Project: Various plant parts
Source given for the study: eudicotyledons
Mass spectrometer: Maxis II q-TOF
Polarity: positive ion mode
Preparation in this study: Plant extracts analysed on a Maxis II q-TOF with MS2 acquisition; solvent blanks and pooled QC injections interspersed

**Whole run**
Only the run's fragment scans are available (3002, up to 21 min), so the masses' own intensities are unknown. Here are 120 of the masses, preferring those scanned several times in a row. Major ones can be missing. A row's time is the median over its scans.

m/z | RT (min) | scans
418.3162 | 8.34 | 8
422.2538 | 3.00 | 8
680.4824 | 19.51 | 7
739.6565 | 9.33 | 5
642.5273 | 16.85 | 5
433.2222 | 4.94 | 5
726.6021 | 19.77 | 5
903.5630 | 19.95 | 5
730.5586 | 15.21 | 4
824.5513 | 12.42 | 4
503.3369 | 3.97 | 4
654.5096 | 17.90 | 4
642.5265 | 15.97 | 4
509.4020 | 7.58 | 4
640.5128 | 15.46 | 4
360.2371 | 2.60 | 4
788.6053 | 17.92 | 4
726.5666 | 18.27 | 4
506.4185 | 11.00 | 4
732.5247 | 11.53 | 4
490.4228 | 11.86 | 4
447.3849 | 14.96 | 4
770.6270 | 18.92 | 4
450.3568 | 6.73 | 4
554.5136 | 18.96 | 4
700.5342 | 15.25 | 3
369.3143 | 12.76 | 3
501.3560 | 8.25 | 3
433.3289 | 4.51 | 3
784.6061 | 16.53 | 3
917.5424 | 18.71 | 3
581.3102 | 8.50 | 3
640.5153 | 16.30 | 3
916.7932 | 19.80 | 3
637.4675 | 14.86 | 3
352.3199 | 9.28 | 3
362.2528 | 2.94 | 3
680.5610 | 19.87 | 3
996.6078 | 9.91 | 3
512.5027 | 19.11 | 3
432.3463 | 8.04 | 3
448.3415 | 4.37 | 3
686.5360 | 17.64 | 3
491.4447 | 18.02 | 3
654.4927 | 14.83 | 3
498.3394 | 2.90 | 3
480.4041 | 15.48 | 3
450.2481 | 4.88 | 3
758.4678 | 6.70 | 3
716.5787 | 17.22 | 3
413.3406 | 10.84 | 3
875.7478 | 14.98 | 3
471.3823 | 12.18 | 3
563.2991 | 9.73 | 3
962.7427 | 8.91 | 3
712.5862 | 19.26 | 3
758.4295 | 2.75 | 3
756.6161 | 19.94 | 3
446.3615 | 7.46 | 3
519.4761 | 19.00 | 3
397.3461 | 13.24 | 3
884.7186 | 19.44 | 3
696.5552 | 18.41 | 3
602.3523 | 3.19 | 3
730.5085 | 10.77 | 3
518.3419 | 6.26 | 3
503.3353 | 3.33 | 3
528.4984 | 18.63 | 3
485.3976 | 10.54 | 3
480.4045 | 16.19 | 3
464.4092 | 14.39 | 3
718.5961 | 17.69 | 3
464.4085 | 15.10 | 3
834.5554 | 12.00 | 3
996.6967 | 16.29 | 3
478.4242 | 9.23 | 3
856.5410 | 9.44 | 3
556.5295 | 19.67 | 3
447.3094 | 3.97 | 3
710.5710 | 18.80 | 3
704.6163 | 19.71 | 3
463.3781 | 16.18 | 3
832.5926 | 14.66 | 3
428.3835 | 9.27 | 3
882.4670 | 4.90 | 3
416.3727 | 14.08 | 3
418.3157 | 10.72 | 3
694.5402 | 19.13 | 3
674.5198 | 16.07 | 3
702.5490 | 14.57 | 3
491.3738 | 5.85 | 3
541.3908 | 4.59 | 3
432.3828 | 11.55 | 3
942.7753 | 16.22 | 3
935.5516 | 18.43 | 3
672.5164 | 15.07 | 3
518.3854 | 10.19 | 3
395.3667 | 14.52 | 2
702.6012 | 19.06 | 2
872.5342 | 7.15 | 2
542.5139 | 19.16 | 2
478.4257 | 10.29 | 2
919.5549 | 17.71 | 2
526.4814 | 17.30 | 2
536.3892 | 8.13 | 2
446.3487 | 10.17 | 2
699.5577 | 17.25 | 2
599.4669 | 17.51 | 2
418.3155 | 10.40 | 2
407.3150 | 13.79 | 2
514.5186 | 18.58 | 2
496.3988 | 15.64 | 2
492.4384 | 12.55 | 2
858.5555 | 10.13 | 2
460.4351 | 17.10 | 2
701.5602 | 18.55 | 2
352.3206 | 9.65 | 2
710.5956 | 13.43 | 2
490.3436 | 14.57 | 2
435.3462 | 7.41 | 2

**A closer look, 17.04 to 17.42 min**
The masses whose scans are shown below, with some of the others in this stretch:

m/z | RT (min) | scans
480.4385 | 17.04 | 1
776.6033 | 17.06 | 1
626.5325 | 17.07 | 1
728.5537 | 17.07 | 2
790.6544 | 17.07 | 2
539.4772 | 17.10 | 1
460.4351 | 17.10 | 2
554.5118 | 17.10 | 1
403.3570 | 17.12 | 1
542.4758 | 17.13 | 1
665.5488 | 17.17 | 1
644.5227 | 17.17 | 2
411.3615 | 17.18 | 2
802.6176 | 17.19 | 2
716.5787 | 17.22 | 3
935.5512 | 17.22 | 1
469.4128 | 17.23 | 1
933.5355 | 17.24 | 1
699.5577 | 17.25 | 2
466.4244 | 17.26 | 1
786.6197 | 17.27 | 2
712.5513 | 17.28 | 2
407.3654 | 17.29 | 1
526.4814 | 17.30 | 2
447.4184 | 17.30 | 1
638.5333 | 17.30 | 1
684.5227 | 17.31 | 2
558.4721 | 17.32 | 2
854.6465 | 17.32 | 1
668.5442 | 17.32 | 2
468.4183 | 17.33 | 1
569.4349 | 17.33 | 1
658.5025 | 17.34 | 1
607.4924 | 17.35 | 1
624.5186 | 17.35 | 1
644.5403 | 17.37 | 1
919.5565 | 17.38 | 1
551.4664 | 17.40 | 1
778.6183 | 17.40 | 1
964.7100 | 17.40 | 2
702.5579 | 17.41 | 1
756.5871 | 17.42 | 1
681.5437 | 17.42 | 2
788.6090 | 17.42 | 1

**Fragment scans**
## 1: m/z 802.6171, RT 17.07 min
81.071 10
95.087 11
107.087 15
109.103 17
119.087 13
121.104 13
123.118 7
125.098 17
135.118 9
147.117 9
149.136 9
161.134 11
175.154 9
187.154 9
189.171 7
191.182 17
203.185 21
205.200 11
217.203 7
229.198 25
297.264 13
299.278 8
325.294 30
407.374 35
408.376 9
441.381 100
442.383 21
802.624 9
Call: Best ion formula, uncertain: C48H84NO8+. (p = 0.56).
Peak assignments:
81.071 = C6H9+
125.098 = C8H13O+
802.624 = C48H84NO8+ precursor

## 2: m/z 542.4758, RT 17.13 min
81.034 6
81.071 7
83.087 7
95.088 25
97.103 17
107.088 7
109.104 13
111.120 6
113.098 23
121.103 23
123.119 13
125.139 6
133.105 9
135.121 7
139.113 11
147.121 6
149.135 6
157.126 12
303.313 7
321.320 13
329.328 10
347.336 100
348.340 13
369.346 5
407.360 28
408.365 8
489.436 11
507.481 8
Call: Small ions: 83.087 C6H11+, 81.071 C6H9+. Formula: undetermined. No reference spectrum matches.

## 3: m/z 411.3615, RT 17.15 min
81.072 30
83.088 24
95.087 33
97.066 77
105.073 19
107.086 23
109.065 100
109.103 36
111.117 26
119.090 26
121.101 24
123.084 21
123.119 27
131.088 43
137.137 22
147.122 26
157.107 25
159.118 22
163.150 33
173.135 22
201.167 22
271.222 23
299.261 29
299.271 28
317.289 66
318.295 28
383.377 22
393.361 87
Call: Small ions: 111.117 C8H15+, 109.103 C8H13+, 107.086 C8H11+. Formula: undetermined. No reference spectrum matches.

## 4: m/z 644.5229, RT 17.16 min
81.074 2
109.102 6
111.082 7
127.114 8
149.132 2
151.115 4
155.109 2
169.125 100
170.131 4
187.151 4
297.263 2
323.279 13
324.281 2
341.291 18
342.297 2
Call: Composition C40H70NO5+; not identified further. A better scan would help confirm this. Much of the strong signal is not assigned to this ion.

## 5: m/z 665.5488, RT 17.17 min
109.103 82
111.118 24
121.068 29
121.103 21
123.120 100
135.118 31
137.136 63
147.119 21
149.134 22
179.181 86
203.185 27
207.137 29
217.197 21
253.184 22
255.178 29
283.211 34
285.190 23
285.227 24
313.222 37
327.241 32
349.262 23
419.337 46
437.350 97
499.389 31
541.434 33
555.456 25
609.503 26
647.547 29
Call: Small ions: 111.118 C8H15+. Formula: undetermined. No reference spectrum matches.

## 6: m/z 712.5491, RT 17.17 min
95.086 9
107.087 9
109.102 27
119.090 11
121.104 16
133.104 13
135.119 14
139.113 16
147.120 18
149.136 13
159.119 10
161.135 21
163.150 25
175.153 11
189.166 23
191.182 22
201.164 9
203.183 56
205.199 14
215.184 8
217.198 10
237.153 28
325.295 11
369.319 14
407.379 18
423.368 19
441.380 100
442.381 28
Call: Small ions: 109.102 C8H13+, 107.087 C8H11+. Formula: undetermined. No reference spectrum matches.

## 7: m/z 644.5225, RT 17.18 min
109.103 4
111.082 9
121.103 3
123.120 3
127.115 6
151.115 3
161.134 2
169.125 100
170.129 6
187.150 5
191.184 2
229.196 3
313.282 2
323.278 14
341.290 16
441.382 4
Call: Composition C40H70NO5+; not identified further. A better scan would help confirm this. Much of the strong signal is not assigned to this ion.

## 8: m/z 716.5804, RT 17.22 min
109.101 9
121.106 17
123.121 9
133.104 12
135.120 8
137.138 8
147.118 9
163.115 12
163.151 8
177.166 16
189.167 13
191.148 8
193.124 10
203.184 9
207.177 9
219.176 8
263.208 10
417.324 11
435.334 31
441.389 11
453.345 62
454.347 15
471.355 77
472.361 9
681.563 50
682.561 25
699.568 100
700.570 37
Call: Formula: undetermined. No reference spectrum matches.

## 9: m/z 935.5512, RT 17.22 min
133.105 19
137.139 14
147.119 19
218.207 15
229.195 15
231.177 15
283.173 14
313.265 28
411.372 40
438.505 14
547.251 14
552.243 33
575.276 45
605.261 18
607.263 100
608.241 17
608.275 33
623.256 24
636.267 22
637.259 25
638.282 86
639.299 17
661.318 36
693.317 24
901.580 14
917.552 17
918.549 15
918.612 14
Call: Formula: undetermined. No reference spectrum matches.

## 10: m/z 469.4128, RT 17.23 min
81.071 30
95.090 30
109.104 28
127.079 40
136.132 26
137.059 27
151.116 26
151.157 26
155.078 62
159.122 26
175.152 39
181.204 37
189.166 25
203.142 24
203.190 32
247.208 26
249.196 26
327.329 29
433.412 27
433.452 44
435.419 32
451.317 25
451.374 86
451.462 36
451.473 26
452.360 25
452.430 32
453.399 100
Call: Small ions: 81.071 C6H9+. Formula: undetermined. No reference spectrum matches.

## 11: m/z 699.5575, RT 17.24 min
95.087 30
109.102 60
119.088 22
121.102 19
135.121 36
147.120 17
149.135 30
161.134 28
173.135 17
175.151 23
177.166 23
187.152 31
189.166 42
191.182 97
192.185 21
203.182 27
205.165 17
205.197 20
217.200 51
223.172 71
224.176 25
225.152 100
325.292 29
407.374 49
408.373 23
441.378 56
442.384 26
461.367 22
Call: Small ions: 109.102 C8H13+, 95.087 C7H11+. Formula: undetermined. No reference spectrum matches.

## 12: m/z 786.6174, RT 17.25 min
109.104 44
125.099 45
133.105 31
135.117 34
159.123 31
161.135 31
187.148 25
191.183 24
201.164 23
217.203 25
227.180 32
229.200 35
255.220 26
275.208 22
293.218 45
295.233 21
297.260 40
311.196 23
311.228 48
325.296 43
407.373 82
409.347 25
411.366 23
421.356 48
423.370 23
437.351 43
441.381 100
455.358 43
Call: Formula: undetermined. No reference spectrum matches.

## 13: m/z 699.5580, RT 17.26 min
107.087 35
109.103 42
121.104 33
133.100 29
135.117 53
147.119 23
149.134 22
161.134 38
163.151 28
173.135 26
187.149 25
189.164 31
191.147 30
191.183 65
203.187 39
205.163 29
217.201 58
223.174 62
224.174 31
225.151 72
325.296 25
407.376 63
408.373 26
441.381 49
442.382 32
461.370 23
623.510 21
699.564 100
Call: Small ions: 107.087 C8H11+. Formula: undetermined. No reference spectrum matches.

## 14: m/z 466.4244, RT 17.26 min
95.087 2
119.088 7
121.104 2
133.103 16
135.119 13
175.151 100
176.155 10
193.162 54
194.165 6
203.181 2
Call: Best ion formula, uncertain: C27H57NNaO3+. Another ion of the same compound would help confirm this. Much of the strong signal is not assigned to this ion.

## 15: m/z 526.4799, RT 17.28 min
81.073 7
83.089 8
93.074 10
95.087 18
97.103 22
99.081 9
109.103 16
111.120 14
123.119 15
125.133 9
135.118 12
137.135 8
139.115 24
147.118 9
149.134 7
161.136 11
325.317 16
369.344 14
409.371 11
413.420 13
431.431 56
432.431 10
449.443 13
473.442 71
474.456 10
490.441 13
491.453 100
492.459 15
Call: Best ion formula, uncertain: C32H64NO4+.

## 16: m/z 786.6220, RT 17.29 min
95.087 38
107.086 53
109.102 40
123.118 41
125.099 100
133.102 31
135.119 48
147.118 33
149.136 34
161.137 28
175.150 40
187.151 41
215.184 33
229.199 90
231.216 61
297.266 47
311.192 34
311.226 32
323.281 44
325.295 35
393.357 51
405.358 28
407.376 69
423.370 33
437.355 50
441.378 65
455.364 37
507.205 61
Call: Small ions: 109.102 C8H13+, 107.086 C8H11+, 95.087 C7H11+. Formula: undetermined. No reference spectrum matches.

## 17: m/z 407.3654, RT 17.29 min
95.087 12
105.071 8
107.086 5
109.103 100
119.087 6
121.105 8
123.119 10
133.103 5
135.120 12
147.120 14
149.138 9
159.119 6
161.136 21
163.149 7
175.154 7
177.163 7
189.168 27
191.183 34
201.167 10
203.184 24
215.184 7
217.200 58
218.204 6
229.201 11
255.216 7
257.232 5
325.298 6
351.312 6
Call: Small ions: 109.103 C8H13+, 95.087 C7H11+. Formula: undetermined. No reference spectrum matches.

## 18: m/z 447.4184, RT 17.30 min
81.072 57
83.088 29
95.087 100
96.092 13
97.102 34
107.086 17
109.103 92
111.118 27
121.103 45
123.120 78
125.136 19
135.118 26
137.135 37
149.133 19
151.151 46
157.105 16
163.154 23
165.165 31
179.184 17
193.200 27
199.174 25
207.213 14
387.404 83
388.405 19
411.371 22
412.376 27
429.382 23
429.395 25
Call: Small ions: 165.165 C12H21+, 111.118 C8H15+, 107.086 C8H11+, 97.102 C7H13+, 95.087 C7H11+. Formula: undetermined. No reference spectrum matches.

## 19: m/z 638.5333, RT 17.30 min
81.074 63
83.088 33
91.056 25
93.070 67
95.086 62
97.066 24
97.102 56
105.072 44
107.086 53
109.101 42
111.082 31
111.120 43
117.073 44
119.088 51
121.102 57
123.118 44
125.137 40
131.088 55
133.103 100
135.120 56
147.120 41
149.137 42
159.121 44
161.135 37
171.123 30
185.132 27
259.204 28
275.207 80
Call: Best ion formula, uncertain: C38H72NO6+. Much of the strong signal is not assigned to this ion.

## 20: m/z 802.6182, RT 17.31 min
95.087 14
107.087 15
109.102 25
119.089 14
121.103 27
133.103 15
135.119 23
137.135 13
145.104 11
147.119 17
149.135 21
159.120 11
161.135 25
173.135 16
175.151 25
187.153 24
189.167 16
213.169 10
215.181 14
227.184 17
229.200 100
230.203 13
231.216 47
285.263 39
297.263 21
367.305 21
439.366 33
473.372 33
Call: Small ions: 109.102 C8H13+, 107.087 C8H11+, 95.087 C7H11+. Formula: undetermined. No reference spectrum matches.

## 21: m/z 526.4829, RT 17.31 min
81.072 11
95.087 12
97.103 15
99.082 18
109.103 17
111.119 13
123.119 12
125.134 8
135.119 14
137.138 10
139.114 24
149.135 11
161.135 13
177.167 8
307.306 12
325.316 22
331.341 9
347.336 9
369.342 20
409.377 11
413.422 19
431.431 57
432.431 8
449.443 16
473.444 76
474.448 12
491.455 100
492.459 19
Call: Best ion formula, uncertain: C32H64NO4+. Much of the strong signal is not assigned to this ion.

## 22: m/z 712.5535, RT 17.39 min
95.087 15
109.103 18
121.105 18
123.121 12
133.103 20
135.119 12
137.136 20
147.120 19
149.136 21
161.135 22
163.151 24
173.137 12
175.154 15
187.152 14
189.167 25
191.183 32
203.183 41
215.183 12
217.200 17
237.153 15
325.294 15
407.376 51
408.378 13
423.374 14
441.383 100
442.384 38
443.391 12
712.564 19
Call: Best ion formula, uncertain: C44H74NO6+. A better scan would help confirm this.

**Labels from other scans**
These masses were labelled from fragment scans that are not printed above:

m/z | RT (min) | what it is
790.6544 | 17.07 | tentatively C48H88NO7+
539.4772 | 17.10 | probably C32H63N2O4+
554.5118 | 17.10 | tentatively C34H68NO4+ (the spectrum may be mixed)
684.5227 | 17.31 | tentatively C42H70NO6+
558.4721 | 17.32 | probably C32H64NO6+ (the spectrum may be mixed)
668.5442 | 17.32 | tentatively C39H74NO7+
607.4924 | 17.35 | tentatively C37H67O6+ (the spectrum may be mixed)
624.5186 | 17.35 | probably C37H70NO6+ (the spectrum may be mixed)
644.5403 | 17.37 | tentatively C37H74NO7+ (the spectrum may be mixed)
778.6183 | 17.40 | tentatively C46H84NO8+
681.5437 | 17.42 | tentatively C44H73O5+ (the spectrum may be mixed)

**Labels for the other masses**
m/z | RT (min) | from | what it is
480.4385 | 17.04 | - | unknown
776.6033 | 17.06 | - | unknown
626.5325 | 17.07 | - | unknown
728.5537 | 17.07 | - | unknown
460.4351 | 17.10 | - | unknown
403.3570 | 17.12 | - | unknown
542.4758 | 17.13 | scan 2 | unknown
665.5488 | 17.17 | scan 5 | unknown
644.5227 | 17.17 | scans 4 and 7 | probably C40H70NO5+ (the spectrum may be mixed)
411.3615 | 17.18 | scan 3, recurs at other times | unknown (perhaps background, or a peak's tail)
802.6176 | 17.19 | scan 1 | tentatively C48H84NO8+
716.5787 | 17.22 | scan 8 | unknown
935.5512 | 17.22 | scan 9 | unknown
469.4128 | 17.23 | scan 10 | unknown
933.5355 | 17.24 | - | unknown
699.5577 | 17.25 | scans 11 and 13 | unknown
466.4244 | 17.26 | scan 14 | tentatively C27H57NNaO3+ (the spectrum may be mixed)
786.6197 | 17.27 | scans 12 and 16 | unknown
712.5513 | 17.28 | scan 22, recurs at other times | tentatively C44H74NO6+ (perhaps background, or a peak's tail)
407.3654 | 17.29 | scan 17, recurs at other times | unknown (perhaps background, or a peak's tail)
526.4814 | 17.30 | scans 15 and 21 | tentatively C32H64NO4+
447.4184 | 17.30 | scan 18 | unknown
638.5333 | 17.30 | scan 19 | tentatively C38H72NO6+ (the spectrum may be mixed)
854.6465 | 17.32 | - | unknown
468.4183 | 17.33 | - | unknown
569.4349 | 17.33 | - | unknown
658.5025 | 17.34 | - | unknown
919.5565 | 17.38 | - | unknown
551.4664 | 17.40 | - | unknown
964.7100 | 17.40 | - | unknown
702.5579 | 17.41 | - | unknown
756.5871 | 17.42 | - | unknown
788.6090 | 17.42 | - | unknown